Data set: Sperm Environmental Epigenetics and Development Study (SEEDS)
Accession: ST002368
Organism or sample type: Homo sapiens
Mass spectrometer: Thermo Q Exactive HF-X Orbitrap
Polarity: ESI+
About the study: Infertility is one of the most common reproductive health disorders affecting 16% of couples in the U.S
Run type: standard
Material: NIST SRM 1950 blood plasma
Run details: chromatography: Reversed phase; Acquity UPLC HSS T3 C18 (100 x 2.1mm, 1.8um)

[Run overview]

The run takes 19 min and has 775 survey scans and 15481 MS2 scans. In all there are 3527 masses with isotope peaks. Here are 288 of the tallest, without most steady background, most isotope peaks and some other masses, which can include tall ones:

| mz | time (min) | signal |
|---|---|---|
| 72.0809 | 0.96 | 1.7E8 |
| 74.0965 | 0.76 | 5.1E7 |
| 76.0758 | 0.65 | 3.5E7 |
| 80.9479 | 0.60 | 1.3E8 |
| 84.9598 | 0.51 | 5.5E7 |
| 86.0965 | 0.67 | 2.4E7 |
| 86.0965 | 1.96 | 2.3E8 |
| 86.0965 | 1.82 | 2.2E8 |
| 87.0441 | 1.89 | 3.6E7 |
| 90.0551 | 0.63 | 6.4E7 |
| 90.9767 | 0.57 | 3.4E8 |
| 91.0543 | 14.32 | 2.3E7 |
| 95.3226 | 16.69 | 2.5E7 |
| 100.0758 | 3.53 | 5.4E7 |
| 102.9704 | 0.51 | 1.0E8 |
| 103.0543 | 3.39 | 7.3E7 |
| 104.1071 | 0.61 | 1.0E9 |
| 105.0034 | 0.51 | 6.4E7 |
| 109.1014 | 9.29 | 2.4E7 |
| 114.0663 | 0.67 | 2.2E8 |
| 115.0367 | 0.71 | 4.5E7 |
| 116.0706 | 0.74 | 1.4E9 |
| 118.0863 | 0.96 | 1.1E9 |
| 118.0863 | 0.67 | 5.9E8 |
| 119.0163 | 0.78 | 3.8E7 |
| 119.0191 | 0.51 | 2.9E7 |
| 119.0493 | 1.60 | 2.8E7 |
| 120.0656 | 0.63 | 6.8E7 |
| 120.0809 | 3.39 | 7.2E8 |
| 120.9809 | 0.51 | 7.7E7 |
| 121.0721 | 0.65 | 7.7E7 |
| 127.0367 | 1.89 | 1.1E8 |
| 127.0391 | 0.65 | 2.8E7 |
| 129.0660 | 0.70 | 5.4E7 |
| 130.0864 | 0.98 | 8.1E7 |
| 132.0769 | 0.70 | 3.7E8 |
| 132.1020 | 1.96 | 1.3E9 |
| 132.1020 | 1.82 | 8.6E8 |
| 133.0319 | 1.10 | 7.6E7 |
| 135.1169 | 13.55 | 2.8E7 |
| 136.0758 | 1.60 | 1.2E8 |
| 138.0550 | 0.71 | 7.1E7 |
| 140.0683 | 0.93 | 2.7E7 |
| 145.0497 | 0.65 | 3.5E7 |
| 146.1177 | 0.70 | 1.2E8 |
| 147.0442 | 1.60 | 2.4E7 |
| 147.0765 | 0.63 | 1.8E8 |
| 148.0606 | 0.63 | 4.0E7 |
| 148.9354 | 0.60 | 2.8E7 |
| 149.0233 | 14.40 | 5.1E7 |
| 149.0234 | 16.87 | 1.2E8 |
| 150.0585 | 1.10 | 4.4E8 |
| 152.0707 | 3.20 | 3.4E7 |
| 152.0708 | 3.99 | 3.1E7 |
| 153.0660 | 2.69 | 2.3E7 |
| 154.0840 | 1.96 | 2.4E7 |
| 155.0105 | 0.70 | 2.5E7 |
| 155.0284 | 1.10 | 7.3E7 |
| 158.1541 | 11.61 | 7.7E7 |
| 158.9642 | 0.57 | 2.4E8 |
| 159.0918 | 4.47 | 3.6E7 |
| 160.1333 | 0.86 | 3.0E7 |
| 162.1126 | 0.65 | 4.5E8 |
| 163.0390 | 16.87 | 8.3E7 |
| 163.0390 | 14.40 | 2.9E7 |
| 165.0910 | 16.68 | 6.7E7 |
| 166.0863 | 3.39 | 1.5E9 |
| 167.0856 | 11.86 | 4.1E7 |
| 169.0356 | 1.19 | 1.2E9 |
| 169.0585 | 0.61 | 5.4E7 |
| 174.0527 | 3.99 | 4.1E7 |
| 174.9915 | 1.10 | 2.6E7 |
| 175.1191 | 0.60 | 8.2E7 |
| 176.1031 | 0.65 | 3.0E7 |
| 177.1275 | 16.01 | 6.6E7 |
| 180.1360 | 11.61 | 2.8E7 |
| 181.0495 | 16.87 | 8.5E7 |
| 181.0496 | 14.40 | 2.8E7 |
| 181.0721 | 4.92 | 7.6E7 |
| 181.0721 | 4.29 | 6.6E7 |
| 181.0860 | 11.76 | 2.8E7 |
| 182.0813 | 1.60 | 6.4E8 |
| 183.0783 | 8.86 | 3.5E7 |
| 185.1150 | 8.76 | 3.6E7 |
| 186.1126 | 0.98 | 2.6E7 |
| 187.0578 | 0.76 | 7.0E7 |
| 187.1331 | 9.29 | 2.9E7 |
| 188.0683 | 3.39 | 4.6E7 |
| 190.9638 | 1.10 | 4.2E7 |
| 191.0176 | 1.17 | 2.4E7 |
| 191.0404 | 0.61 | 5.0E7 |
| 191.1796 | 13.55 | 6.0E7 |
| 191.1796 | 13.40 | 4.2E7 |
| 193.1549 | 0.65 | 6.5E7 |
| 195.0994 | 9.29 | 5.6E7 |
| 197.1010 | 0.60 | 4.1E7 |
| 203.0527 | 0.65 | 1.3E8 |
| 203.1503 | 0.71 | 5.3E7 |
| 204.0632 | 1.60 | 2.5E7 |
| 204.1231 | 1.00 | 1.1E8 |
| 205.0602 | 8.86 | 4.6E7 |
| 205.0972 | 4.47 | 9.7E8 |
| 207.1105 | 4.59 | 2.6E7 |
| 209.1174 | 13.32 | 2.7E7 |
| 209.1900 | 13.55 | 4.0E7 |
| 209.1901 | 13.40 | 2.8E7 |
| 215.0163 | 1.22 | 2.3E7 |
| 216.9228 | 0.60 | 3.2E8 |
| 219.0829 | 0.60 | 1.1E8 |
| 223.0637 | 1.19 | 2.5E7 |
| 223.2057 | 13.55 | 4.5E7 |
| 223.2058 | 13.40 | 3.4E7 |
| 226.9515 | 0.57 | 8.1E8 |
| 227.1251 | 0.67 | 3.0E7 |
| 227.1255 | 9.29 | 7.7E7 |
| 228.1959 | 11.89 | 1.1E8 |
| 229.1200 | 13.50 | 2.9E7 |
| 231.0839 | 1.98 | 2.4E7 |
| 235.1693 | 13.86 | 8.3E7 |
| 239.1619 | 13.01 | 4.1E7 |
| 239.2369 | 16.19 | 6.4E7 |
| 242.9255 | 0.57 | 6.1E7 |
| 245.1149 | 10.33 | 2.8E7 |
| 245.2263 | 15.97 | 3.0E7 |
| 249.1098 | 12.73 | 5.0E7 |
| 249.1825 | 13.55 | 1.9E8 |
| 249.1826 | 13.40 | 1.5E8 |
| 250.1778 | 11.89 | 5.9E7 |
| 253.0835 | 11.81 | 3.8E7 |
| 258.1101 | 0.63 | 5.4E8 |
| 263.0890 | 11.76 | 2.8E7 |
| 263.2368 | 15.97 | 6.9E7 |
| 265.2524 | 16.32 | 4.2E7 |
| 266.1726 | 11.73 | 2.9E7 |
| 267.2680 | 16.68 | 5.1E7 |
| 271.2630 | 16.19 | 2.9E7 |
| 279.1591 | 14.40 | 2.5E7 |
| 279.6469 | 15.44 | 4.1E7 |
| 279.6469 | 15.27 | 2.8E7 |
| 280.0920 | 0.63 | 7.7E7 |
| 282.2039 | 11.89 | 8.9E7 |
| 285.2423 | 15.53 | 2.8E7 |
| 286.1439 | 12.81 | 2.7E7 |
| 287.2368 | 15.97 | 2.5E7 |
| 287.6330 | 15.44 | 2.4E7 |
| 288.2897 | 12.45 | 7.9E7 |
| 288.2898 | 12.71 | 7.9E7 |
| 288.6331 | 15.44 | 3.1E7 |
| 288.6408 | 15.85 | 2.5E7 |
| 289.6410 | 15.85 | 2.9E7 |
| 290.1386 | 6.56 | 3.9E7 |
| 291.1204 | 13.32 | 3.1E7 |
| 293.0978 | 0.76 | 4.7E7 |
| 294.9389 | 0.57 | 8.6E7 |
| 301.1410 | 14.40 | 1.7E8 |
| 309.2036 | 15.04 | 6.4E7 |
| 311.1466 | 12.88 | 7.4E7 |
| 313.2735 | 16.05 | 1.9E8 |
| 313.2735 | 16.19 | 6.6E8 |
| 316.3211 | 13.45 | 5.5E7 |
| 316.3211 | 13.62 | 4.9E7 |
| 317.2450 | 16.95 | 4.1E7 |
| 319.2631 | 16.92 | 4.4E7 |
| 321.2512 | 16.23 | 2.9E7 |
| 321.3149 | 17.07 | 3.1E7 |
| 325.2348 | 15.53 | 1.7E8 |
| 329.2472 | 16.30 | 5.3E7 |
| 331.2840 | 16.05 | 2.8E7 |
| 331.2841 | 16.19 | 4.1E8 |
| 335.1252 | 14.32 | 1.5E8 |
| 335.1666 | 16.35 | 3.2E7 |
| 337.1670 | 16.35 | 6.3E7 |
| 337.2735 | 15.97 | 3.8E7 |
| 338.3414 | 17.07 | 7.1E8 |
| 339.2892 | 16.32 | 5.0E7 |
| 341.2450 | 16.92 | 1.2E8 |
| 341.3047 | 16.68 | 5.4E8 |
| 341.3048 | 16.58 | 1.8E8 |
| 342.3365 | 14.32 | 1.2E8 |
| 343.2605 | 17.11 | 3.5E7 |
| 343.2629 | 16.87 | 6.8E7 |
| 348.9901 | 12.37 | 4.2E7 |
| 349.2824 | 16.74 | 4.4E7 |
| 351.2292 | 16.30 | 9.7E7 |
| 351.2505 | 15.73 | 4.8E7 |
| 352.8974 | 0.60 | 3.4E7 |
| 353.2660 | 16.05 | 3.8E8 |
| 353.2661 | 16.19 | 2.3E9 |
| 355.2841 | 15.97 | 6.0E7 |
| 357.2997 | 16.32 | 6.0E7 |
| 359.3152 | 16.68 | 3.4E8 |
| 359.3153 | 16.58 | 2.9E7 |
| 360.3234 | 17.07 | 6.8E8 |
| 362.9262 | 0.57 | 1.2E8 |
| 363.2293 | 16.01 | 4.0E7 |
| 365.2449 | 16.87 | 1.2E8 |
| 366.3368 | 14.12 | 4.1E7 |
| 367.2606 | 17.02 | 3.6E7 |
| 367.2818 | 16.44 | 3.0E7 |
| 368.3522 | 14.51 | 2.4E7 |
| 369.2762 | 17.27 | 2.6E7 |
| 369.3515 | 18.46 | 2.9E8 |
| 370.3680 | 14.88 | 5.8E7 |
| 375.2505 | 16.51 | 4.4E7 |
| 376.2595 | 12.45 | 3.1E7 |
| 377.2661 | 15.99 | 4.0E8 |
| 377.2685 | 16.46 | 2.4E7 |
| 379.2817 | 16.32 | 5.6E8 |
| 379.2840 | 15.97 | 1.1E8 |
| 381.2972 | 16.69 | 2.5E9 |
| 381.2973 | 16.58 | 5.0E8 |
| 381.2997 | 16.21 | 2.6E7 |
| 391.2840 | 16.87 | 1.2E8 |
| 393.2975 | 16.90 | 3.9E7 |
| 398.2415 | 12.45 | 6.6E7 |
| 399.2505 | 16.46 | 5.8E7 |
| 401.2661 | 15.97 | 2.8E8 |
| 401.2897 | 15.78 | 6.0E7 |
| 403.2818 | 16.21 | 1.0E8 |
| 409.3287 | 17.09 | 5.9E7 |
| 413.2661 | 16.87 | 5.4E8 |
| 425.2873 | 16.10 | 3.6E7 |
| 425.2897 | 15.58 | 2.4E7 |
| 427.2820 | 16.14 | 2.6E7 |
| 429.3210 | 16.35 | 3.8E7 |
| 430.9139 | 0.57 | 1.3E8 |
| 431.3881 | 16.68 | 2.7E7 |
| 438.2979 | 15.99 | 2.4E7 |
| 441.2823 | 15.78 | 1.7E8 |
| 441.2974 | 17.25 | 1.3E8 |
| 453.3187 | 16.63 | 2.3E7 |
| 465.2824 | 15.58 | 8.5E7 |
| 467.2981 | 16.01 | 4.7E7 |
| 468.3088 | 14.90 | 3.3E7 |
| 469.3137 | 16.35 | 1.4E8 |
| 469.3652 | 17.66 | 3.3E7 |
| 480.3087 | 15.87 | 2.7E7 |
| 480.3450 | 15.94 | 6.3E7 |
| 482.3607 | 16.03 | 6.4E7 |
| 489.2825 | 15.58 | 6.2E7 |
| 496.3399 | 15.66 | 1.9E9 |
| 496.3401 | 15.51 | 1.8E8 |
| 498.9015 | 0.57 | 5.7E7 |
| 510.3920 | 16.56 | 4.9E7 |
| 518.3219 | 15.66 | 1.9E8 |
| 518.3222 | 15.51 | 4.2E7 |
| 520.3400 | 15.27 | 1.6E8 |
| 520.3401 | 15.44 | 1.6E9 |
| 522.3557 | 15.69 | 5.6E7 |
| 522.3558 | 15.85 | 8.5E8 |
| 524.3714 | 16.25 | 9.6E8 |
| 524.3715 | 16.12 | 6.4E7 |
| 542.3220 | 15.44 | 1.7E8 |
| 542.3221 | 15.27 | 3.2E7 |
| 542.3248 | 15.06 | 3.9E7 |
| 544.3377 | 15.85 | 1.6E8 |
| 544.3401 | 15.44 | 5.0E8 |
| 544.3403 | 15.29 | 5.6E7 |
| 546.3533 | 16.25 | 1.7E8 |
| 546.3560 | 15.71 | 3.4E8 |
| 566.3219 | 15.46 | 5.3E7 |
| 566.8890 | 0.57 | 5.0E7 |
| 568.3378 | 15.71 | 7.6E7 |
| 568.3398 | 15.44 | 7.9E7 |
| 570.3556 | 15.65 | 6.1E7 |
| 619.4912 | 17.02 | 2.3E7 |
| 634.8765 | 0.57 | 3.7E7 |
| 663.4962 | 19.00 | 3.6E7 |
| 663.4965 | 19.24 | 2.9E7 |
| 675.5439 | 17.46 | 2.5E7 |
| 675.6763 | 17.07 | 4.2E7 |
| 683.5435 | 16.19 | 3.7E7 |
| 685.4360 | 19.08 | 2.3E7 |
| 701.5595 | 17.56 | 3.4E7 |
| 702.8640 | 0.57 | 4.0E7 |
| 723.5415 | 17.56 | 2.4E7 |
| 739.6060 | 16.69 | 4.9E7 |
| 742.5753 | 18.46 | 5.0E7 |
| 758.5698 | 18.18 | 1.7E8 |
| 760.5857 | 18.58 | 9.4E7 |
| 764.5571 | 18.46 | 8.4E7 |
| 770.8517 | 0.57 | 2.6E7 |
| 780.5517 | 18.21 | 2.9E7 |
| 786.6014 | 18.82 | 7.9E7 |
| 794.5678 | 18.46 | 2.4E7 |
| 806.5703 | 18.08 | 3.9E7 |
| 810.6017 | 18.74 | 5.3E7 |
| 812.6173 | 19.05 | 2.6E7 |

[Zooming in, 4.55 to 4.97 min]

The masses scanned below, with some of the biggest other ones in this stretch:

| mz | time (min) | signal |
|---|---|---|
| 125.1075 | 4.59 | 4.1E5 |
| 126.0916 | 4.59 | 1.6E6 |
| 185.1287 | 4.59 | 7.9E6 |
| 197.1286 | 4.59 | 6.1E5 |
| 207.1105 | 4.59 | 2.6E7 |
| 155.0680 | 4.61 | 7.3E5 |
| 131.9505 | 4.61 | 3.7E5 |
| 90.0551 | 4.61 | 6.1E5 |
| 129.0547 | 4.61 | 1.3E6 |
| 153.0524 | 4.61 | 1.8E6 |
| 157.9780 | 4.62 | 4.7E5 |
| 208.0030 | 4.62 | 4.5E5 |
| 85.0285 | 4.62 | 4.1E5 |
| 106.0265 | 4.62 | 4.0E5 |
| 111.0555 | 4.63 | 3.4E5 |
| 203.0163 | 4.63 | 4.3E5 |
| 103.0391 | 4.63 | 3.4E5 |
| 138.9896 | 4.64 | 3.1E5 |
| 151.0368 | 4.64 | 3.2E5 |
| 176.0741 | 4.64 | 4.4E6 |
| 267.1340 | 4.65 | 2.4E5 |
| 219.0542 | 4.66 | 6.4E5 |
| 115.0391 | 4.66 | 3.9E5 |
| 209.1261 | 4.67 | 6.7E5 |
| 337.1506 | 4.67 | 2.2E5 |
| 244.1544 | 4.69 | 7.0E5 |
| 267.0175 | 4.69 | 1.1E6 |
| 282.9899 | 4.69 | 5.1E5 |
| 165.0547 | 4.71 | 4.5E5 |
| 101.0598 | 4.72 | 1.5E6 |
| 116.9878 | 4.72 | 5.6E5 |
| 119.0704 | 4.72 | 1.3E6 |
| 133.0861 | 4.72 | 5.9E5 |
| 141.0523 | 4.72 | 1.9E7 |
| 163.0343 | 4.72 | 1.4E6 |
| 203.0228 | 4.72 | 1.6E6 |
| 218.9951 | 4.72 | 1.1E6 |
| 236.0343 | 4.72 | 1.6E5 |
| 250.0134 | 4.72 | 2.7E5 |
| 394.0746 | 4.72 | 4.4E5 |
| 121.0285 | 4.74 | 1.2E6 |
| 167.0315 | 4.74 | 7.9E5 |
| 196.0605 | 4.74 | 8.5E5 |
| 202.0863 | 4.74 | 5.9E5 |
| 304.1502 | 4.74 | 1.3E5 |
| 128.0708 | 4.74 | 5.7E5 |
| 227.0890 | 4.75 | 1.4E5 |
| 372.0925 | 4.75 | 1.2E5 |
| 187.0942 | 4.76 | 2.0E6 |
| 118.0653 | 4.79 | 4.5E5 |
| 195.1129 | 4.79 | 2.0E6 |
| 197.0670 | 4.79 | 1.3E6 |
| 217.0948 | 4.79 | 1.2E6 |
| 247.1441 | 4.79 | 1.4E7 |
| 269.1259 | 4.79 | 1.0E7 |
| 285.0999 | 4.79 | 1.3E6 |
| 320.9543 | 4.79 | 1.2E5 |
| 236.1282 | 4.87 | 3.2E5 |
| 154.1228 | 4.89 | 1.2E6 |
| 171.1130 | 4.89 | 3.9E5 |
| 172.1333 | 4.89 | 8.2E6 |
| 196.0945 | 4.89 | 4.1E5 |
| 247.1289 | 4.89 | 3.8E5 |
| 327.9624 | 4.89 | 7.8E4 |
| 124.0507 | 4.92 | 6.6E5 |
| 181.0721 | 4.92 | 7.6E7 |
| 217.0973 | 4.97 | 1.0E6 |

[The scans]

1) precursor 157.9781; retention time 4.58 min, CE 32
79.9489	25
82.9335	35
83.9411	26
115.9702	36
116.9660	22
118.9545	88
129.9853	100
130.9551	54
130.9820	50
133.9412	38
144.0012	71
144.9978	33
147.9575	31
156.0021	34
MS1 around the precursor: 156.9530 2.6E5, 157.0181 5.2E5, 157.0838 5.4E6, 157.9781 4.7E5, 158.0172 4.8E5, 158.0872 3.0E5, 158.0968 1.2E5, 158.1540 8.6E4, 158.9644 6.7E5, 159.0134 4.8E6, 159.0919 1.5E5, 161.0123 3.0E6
Likely inorganic or metal-containing ion. (p = 0.80) The spectrum may be mixed.

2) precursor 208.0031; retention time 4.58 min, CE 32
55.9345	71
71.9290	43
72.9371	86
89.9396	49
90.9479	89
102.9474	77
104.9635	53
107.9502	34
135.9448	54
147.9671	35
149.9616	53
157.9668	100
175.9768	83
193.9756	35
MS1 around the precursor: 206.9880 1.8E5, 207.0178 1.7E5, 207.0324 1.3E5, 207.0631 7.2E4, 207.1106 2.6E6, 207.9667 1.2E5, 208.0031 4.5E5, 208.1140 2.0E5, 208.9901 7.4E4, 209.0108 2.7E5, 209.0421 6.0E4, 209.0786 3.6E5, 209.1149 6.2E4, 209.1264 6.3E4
Likely inorganic or metal-containing ion. (p = 0.80) The spectrum may be mixed.

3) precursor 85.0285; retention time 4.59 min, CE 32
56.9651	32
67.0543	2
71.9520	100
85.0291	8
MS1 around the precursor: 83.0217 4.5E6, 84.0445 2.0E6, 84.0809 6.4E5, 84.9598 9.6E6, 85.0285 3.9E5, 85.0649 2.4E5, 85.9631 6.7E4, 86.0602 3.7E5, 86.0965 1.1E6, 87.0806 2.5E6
Best ion formula, uncertain: C4H5O2+. This ion alone may not settle the call. The spectrum may be mixed.

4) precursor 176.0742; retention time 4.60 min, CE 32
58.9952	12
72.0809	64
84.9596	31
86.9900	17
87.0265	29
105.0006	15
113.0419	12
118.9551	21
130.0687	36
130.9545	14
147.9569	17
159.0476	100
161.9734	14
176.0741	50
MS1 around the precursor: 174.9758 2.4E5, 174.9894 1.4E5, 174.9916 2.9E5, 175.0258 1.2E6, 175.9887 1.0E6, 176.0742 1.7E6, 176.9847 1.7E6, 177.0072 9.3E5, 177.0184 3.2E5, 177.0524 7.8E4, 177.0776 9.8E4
C7H14NO2S+; most likely C7H13NO2S as [M+H]+. No structure assigned. (p = 1.00).
Peak formulas, by exact mass: m/z 176.0741 C7H14NO2S+ (precursor); m/z 159.0476 C7H11O2S+ loss of NH3; m/z 130.0687 C6H12NS+ loss of CH2O2; m/z 113.0419 C6H9S+ loss of CH5NO2; m/z 105.0006 C3H5O2S+ loss of C4H9N; m/z 87.0265 C4H7S+ loss of C3H7NO2; m/z 86.9900 C3H3OS+ loss of C4H11NO; m/z 72.0809 C4H10N+ loss of C3H4O2S; m/z 58.9952 C2H3S+ loss of C5H11NO2
Candidates for C7H13NO2S [M+H]+, with the chance of each: 0.06 2-propyl-1,3-thiazolidine-4-carboxylic acid, CCCC1NC(C(=O)O)CS1; 0.05 2-propan-2-yl-1,3-thiazolidine-4-carboxylic acid, CC(C)C1NC(C(=O)O)CS1; 0.89 none of these

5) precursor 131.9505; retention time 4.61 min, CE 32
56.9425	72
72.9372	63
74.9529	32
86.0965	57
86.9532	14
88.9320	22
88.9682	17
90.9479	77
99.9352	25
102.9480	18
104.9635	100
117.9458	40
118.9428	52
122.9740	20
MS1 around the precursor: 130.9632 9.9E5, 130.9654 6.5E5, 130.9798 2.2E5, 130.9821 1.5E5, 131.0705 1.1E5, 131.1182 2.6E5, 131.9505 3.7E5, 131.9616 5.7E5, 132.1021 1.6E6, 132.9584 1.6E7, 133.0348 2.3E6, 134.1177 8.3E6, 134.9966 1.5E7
Likely inorganic or metal-containing ion. (p = 0.80) The spectrum may be mixed.

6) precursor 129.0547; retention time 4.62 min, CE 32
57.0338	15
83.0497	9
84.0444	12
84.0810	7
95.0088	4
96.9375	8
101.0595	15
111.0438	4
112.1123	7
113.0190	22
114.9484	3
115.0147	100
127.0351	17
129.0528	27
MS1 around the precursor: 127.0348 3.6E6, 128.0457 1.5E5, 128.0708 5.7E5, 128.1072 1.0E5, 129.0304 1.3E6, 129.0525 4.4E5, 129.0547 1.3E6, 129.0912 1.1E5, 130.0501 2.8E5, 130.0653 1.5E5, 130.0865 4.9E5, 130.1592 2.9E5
Best ion formula, uncertain: C6H9O3+. Some main peaks are unassigned, so the spectrum may be mixed. The spectrum may be mixed.

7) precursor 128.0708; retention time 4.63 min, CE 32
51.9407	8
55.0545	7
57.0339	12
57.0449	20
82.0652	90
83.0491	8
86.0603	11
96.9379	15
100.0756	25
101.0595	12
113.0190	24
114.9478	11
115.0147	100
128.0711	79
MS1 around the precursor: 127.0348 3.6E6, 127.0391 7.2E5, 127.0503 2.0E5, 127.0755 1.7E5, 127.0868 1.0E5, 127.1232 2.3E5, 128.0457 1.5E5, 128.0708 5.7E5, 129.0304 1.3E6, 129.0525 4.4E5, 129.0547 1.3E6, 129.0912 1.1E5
Composition C6H10NO2+; not identified further. The spectrum may be mixed.

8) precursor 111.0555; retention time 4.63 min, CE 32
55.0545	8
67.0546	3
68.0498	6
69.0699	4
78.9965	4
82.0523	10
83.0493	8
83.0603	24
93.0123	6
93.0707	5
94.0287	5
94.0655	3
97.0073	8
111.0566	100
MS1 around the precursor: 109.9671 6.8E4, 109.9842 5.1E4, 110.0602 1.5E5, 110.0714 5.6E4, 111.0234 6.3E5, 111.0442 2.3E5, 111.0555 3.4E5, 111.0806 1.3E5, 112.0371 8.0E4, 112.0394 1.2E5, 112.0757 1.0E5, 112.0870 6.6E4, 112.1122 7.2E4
C5H7N2O+; most likely C5H6N2O as [M+H]+. No structure assigned. (p = 0.80) The spectrum may be mixed.
Peak formulas, by exact mass: m/z 111.0566 C5H7N2O+ (precursor); m/z 94.0287 C5H4NO+ loss of NH3; m/z 83.0603 C4H7N2+ loss of CO; m/z 68.0498 C4H6N+ loss of HNCO; m/z 55.0545 C4H7+ loss of CN2O
Candidates for C5H6N2O [M+H]+, with the chance of each: 0.25 Imidazole-4-acetaldehyde, O=CCc1c[nH]cn1; 0.75 none of these

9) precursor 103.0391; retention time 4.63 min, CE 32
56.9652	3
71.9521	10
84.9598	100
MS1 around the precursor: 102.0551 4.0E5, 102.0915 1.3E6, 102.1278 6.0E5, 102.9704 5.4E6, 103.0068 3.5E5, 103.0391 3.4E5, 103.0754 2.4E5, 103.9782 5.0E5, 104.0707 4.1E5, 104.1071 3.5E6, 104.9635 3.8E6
C4H7O3+; most likely C4H6O3 as [M+H]+. No structure assigned. Some main peaks are unassigned, so the spectrum may be mixed. The spectrum may be mixed.

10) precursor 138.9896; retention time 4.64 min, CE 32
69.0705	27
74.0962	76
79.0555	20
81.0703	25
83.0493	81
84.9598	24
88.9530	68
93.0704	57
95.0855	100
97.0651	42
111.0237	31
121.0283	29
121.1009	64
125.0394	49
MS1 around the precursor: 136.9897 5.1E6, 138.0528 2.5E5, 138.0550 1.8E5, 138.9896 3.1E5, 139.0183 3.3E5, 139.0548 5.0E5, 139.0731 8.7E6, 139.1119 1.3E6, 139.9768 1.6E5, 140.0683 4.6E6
Formula: undetermined. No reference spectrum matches. The spectrum may be mixed.

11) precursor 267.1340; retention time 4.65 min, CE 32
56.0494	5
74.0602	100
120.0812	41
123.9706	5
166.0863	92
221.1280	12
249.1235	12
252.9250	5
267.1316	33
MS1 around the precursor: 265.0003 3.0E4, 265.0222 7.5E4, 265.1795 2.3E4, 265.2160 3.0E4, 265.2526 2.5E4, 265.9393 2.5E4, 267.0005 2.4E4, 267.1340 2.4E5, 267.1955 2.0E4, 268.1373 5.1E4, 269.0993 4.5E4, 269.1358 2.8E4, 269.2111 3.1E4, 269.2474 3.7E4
Level 2: H-Thr-Phe-OH | C13H18N2O4 | [M+H]+ | CC(O)C(N)C(=O)NC(Cc1ccccc1)C(=O)O.
Peak formulas, by exact mass: m/z 267.1316 C13H19N2O4+ (precursor); m/z 249.1235 C13H17N2O3+ loss of H2O; m/z 221.1280 C12H17N2O2+ loss of CH2O2; m/z 166.0863 C9H12NO2+ from *NC(Cc1ccccc1)C(=O)O; m/z 120.0812 C8H10N+ phenylalanine immonium; m/z 74.0602 C3H8NO+ loss of C10H11NO3; m/z 56.0494 C3H6N+

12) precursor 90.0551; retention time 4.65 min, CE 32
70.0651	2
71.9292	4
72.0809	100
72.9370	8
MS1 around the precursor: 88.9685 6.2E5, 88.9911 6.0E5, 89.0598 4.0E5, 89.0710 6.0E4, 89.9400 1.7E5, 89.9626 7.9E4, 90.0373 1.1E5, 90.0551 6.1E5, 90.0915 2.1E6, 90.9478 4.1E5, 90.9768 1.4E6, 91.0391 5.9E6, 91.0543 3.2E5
Best ion formula, uncertain: C3H8NO2+. Some main peaks are unassigned, so the spectrum may be mixed. The spectrum may be mixed.

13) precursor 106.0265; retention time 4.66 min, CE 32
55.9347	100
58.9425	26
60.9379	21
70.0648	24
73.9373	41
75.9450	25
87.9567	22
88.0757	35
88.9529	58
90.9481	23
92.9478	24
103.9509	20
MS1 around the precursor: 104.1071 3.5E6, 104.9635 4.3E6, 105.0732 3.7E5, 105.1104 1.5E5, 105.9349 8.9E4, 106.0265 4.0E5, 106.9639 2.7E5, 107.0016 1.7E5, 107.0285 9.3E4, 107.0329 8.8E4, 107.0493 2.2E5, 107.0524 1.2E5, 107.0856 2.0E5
Formula: undetermined. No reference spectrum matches.

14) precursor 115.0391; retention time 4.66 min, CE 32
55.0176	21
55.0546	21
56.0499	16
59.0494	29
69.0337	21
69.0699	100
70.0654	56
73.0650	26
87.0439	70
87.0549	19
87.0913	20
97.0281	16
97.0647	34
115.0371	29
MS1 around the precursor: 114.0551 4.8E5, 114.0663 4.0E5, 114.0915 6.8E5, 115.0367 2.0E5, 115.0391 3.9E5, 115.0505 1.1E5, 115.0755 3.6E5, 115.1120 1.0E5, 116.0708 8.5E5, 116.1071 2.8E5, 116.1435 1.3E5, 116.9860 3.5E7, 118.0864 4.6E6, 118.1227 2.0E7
Neutral losses: CO to 87.0439. Fragments with one fitting formula: 97.0281 C5H5O2+, 87.0439 C4H7O2+, 69.0337 C4H5O+, 59.0494 C3H7O+, 55.0546 C4H7+, 55.0176 C3H3O+. Formula: undetermined. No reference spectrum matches. The spectrum may be mixed.

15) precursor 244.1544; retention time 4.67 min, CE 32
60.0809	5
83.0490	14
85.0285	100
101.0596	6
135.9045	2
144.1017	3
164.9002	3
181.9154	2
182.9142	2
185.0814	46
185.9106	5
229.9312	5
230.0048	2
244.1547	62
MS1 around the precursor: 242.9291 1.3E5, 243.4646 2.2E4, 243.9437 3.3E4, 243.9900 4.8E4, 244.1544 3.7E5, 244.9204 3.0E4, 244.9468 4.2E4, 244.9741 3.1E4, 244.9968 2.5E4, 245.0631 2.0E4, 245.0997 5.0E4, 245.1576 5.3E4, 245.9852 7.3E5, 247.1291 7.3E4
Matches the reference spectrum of CAR 5:1: C12H22NO4, ion [M]+.
Peak formulas, by exact mass: m/z 244.1547 C12H22NO4+ (precursor); m/z 185.0814 C9H13O4+ loss of C3H9N; m/z 144.1017 C7H14NO2+ loss of C5H8O2; m/z 101.0596 C5H9O2+ loss of C7H13NO2; m/z 85.0285 C4H5O2+ loss of C8H17NO2; m/z 83.0490 C5H7O+ loss of C7H15NO3; m/z 60.0809 C3H10N+ loss of C9H12O4

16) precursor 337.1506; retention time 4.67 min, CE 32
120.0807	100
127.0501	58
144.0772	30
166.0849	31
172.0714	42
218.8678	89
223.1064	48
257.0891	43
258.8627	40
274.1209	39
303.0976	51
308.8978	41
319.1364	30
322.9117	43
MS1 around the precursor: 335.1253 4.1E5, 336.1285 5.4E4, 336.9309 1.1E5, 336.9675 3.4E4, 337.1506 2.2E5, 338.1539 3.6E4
Best ion formula, uncertain: C15H21N4O5+.

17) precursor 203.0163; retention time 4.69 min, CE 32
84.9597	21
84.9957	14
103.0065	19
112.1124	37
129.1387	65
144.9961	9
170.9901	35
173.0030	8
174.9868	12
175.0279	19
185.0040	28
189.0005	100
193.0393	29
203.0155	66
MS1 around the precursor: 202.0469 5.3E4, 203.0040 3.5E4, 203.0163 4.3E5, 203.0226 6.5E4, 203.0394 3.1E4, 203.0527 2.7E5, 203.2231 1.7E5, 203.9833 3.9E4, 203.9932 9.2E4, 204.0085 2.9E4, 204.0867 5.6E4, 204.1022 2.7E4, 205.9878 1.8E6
Best ion formula, uncertain: C5H8NaO7+. The call may need more than this one scan. The spectrum may be mixed.

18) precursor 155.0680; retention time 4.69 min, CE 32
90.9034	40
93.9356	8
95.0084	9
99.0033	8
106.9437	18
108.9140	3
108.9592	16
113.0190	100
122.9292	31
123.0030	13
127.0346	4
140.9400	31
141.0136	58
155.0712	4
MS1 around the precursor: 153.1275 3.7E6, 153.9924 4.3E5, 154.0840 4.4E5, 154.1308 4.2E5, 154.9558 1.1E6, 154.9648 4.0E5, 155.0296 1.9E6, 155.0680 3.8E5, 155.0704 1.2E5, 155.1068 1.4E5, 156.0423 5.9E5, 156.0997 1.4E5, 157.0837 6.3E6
Best ion formula, uncertain: C6H12NaO3+. The call may need more than this one scan. Some main peaks are unassigned, so the spectrum may be mixed. The spectrum may be mixed.

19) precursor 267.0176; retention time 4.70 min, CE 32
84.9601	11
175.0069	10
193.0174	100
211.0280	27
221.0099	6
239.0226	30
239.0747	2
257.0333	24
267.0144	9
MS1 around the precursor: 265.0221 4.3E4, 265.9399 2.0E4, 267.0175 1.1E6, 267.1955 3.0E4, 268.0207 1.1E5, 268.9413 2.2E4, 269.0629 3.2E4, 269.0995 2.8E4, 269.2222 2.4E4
Likely metal adduct ion. (p = 0.89)

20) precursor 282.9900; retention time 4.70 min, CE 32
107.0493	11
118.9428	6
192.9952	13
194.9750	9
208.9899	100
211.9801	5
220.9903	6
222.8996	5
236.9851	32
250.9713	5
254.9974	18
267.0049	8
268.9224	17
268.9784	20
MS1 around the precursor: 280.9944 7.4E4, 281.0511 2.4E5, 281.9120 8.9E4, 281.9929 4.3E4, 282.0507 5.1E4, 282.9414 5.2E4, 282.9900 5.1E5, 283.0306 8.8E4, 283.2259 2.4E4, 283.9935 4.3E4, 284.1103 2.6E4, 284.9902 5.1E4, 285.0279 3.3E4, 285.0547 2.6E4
Reads as iron adduct ion (FeC10H11O6+). (p = 0.75)

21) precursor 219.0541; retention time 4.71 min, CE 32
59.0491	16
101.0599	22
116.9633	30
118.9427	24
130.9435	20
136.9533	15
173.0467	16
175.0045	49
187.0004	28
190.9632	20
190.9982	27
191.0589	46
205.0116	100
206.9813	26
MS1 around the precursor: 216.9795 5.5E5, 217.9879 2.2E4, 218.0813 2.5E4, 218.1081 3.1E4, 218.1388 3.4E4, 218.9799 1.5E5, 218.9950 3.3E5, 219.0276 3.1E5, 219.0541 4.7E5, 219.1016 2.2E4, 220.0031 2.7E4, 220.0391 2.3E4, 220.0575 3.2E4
Reads as iron adduct ion (FeC5H15N4O2+). (p = 0.94) The spectrum may be mixed.

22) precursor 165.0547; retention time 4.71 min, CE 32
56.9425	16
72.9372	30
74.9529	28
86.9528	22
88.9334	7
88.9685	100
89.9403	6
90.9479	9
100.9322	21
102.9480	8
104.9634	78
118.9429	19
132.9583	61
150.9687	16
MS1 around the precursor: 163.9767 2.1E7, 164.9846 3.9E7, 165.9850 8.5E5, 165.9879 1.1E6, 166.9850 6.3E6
Likely inorganic or metal-containing ion. (p = 0.80) The spectrum may be mixed.

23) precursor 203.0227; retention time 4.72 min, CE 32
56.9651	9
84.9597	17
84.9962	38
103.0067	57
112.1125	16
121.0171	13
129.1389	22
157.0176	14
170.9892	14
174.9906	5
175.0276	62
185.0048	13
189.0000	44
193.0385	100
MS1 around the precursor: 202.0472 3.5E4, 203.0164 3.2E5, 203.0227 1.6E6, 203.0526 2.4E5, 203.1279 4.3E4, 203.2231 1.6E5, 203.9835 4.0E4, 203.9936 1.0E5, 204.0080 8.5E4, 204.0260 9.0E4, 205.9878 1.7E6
Neutral losses: CO to 175.0276, CH2O2 to 157.0176. Formula: undetermined. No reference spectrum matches.

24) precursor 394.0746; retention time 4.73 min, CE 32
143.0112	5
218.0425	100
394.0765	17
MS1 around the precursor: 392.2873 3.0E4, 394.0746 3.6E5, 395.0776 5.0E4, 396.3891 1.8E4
Best ion formula, uncertain: C15H17NNaO10+. (p = 0.86).
Peak formulas, by exact mass: m/z 394.0765 C15H17NNaO10+ (precursor); m/z 218.0425 C9H9NNaO4+ loss of C6H8O6; m/z 143.0112 C7H4NaO2+

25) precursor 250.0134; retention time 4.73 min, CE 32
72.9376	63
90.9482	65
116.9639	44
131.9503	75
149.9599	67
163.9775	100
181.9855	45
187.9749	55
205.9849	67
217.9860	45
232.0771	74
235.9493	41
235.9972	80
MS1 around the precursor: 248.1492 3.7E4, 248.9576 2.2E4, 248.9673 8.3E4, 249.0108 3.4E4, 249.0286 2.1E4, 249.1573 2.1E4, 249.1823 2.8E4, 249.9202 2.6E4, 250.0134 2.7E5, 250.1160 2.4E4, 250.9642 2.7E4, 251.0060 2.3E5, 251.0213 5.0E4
Likely inorganic or metal-containing ion. (p = 0.80)

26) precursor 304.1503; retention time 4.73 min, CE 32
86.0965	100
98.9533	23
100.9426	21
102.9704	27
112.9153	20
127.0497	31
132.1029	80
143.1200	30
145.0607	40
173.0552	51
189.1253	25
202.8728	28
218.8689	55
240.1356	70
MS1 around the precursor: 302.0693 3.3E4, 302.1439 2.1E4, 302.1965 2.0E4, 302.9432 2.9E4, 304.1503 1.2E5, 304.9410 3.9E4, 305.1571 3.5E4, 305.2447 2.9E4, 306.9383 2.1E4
C12H22N3O6+; most likely C12H21N3O6 as [M+H]+. No structure assigned. A better scan would help confirm this. (p = 0.92).
Peak formulas, by exact mass: m/z 189.1253 C11H15N3+•; m/z 173.0552 C6H9N2O4+ loss of C6H13NO2; m/z 145.0607 C5H9N2O3+ loss of C7H13NO3; m/z 132.1029 C6H14NO2+ loss of C6H8N2O4; m/z 127.0497 C5H7N2O2+ loss of C7H15NO4; m/z 86.0965 C5H12N+
Candidates for C12H21N3O6 [M+H]+, with the chance of each: 0.06 Asp-Gly-Ile, CCC(C)C(NC(=O)CNC(=O)C(N)CC(=O)O)C(=O)O; 0.05 Asp-Gly-Leu, CC(C)CC(NC(=O)CNC(=O)C(N)CC(=O)O)C(=O)O; 0.03 Gly-Asp-Ile, CCC(C)C(NC(=O)C(CC(=O)O)NC(=O)CN)C(=O)O; 0.86 none of these

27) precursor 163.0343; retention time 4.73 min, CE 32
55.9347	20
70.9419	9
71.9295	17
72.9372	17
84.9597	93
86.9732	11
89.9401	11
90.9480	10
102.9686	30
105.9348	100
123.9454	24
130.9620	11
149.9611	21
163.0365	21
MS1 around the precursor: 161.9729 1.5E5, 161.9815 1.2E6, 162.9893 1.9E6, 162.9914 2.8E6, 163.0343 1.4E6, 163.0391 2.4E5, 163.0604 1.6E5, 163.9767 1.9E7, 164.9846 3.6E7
Likely inorganic or metal-containing ion. (p = 0.80) The spectrum may be mixed.

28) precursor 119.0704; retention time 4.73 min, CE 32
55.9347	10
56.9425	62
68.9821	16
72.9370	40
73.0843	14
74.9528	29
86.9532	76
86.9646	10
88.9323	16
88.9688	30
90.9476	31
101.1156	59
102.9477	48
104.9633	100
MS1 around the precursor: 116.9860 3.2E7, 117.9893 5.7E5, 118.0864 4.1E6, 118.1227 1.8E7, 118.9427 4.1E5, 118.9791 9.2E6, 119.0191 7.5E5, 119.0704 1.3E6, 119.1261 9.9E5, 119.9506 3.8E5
Composition C5H11O3+; not identified further. This ion alone may not settle the call. Some main peaks are unassigned, so the spectrum may be mixed. The spectrum may be mixed.

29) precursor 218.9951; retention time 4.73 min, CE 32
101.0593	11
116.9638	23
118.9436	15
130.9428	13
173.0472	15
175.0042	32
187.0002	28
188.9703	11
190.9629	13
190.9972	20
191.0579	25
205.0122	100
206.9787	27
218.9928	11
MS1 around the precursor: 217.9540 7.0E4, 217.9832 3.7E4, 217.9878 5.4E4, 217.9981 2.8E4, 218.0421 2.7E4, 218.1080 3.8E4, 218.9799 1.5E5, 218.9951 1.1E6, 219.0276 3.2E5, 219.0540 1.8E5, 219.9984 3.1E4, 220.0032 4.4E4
Likely metal adduct ion. (p = 0.54)

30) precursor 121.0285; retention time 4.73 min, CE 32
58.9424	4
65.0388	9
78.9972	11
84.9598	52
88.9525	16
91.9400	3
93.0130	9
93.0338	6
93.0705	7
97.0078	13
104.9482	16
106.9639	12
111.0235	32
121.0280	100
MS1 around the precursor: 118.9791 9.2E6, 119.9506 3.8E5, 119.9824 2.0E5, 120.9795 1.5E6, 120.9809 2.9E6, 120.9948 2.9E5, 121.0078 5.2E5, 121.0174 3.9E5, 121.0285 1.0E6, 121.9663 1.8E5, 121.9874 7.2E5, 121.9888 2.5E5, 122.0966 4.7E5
Composition C7H5O2+; not identified further. Possibly formed in the source. Some main peaks are unassigned, so the spectrum may be mixed. The spectrum may be mixed.

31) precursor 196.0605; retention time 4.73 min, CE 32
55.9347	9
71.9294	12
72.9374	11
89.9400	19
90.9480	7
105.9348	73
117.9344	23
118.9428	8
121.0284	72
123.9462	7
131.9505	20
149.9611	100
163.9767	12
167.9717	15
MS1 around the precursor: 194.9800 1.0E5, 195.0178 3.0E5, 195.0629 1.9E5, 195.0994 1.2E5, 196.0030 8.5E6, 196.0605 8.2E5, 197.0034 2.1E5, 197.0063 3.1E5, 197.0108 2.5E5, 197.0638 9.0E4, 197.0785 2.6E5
Composition C9H10NO4+; not identified further. Some main peaks are unassigned, so the spectrum may be mixed. The spectrum may be mixed.

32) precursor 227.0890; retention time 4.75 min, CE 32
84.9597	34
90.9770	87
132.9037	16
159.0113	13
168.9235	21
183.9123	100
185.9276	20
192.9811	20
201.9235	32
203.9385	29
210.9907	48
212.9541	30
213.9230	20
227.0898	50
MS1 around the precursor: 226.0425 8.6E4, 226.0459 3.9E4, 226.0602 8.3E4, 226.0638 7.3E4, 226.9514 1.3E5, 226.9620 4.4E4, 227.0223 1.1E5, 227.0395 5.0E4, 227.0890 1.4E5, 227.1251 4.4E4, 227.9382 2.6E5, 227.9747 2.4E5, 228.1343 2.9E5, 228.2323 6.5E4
Likely inorganic or metal-containing ion. (p = 0.80) The spectrum may be mixed.

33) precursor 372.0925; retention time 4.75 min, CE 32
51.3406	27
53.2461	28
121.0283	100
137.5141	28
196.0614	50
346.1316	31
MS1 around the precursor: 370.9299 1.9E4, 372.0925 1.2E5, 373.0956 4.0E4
C15H18NO10+; most likely C15H17NO10 as [M+H]+. No structure assigned. (p = 0.76).
Peak formulas, by exact mass: m/z 196.0614 C9H10NO4+ loss of C6H8O6; m/z 121.0283 C7H5O2+

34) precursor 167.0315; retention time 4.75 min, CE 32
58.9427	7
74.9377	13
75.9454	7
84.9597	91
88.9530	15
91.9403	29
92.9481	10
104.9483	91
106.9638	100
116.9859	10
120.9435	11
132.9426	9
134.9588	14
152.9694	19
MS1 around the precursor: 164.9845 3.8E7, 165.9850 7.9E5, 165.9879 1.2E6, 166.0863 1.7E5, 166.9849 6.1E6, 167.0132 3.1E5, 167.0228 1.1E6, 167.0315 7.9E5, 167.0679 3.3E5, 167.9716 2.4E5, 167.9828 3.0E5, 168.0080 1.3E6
Likely inorganic or metal-containing ion. (p = 0.80) The spectrum may be mixed.

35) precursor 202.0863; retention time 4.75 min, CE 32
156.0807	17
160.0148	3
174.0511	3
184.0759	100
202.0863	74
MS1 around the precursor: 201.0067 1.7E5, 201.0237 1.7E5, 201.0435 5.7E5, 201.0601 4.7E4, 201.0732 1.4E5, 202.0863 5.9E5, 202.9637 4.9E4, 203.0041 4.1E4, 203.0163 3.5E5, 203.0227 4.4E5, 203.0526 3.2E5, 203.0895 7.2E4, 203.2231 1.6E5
Level 4: C12H11NO2 | [M+H]+.
Peak formulas, by exact mass: m/z 202.0863 C12H12NO2+ (precursor); m/z 184.0759 C12H10NO+ loss of H2O; m/z 156.0807 C11H10N+ loss of CH2O2

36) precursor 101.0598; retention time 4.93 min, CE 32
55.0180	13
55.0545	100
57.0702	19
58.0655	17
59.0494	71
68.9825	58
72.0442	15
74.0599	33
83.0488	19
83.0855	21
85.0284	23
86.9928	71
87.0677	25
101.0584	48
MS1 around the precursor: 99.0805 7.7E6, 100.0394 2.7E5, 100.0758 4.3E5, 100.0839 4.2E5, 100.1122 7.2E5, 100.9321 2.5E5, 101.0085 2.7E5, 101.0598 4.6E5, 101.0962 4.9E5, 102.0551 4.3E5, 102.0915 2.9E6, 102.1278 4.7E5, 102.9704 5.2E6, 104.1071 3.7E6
[M+H]+ of C5H8O2; best candidate, uncertain: Acetylacetone, CC(=O)CC(C)=O. (p = 0.53) The spectrum may be mixed.
Peak formulas, by exact mass: m/z 85.0284 C4H5O2+ loss of CH4; m/z 83.0488 C5H7O+ loss of H2O; m/z 59.0494 C3H7O+ loss of C2H2O; m/z 57.0702 C4H9+ loss of CO2; m/z 55.0545 C4H7+ loss of CH2O2; m/z 55.0180 C3H3O+ loss of C2H6O
Candidates for C5H8O2 [M+H]+, with the chance of each: 0.53 Acetylacetone, CC(=O)CC(C)=O; 0.04 Tiglic acid, CC=C(C)C(=O)O; 0.03 4-pentenoic acid, C=CCCC(=O)O; 0.03 3,3-Dimethylacrylic acid, CC(C)=CC(=O)O; 0.37 none of these

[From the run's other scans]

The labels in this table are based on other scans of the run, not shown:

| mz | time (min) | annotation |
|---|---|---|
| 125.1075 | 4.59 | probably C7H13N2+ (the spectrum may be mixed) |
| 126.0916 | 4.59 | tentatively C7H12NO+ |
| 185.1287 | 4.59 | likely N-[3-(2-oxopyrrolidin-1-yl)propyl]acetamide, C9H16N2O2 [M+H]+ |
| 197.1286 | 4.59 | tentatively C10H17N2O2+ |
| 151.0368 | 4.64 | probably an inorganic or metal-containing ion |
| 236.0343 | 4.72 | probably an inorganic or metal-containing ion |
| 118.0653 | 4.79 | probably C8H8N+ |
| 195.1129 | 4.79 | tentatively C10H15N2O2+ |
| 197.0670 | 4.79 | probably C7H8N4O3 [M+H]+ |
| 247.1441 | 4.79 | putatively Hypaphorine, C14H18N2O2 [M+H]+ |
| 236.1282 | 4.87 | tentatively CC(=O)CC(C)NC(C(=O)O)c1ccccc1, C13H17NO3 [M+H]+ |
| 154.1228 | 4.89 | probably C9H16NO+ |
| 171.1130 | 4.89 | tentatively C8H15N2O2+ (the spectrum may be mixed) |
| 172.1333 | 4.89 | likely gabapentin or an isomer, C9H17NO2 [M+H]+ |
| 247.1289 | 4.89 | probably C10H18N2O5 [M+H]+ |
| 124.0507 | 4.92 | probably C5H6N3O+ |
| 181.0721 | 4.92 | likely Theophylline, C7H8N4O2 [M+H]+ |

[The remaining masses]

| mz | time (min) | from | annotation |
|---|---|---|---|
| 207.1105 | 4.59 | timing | probably [M+Na]+ of the molecule that gives 185.1287 (likely N-[3-(2-oxopyrrolidin-1-yl)propyl]acetamide) |
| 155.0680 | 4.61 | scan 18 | tentatively C6H12NaO3+ (the spectrum may be mixed) |
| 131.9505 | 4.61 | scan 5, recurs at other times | probably an inorganic or metal-containing ion (perhaps background, or a peak's tail) |
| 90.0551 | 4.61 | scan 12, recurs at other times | tentatively C3H8NO2+ (the spectrum may be mixed) (perhaps background, or a peak's tail) |
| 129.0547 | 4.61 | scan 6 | tentatively C6H9O3+ (the spectrum may be mixed) |
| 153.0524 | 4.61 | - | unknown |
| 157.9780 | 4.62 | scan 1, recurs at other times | probably an inorganic or metal-containing ion (perhaps background, or a peak's tail) |
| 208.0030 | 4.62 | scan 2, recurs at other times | probably an inorganic or metal-containing ion (perhaps background, or a peak's tail) |
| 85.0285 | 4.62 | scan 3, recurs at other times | tentatively C4H5O2+ (the spectrum may be mixed) (perhaps background, or a peak's tail) |
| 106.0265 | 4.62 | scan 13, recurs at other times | unknown (perhaps background, or a peak's tail) |
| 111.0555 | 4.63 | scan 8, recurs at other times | probably C5H6N2O [M+H]+ (the spectrum may be mixed) (perhaps background, or a peak's tail) |
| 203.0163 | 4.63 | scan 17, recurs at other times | tentatively C5H8NaO7+ (the spectrum may be mixed) (perhaps background, or a peak's tail) |
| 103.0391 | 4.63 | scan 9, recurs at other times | probably C4H6O3 [M+H]+ (the spectrum may be mixed) (perhaps background, or a peak's tail) |
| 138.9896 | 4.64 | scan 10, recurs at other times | unknown (perhaps background, or a peak's tail) |
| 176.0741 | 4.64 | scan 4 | probably C7H13NO2S [M+H]+ |
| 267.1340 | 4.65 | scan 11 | putatively H-Thr-Phe-OH, C13H18N2O4 [M+H]+ |
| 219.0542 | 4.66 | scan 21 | probably an iron adduct ion |
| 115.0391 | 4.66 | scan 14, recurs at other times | unknown (perhaps background, or a peak's tail) |
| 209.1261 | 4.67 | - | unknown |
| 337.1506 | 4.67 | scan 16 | tentatively C15H21N4O5+ |
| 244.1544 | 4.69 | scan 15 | putatively CAR 5:1, C12H22NO4 [M]+ |
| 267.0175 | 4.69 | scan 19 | probably a metal adduct ion |
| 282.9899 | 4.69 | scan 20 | probably an iron adduct ion |
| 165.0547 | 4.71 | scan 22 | probably an inorganic or metal-containing ion |
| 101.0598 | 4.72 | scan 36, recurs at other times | tentatively Acetylacetone, C5H8O2 [M+H]+ (the spectrum may be mixed) (perhaps background, or a peak's tail) |
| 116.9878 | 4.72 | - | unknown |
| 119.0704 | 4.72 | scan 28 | probably C5H11O3+ (the spectrum may be mixed), which with 141.0523 and 163.0343 fits [M+H]+ of C5H10O3 |
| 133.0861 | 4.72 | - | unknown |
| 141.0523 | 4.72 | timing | probably [M+Na]+ of the molecule that gives 119.0704 (C5H10O3) |
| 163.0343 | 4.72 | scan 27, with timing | probably [M+2Na-H]+ of the molecule that gives 119.0704 (C5H10O3) |
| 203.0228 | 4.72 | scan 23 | unknown |
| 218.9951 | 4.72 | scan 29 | probably a metal adduct ion |
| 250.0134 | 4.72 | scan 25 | probably an inorganic or metal-containing ion |
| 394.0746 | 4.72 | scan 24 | tentatively C15H17NNaO10+ |
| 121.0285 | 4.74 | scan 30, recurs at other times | probably C7H5O2+ (the spectrum may be mixed) (perhaps background, or a peak's tail) |
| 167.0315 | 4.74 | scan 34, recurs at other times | probably an inorganic or metal-containing ion (perhaps background, or a peak's tail) |
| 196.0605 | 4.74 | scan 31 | probably C9H10NO4+ (the spectrum may be mixed) |
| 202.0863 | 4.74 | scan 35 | probably C12H11NO2 [M+H]+ |
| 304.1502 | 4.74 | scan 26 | probably C12H21N3O6 [M+H]+ |
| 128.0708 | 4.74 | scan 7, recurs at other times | probably C6H10NO2+ (the spectrum may be mixed) (perhaps background, or a peak's tail) |
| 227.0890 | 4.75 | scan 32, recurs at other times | probably an inorganic or metal-containing ion (perhaps background, or a peak's tail) |
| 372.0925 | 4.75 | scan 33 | probably C15H17NO10 [M+H]+ |
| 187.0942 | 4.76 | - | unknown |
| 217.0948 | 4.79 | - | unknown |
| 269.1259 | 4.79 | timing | probably [M+Na]+ of the molecule that gives 247.1441 (putatively Hypaphorine) |
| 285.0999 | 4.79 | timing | probably [M+K]+ of the molecule that gives 247.1441 (putatively Hypaphorine) |
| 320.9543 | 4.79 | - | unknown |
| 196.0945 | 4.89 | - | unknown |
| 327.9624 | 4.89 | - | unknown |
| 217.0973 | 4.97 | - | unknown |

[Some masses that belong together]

- At 4.59 min, 2 masses probably come from one molecule, likely N-[3-(2-oxopyrrolidin-1-yl)propyl]acetamide (C9H16N2O2): 185.1287 [M+H]+ and 207.1105 [M+Na]+.
- At 4.72 min, 3 masses probably come from one molecule, C5H10O3: 119.0704 [M+H]+, 141.0523 [M+Na]+ and 163.0343 [M+2Na-H]+.
- At 4.79 min, 3 masses probably come from one molecule, putatively Hypaphorine (C14H18N2O2): 247.1441 [M+H]+, 269.1259 [M+Na]+ and 285.0999 [M+K]+.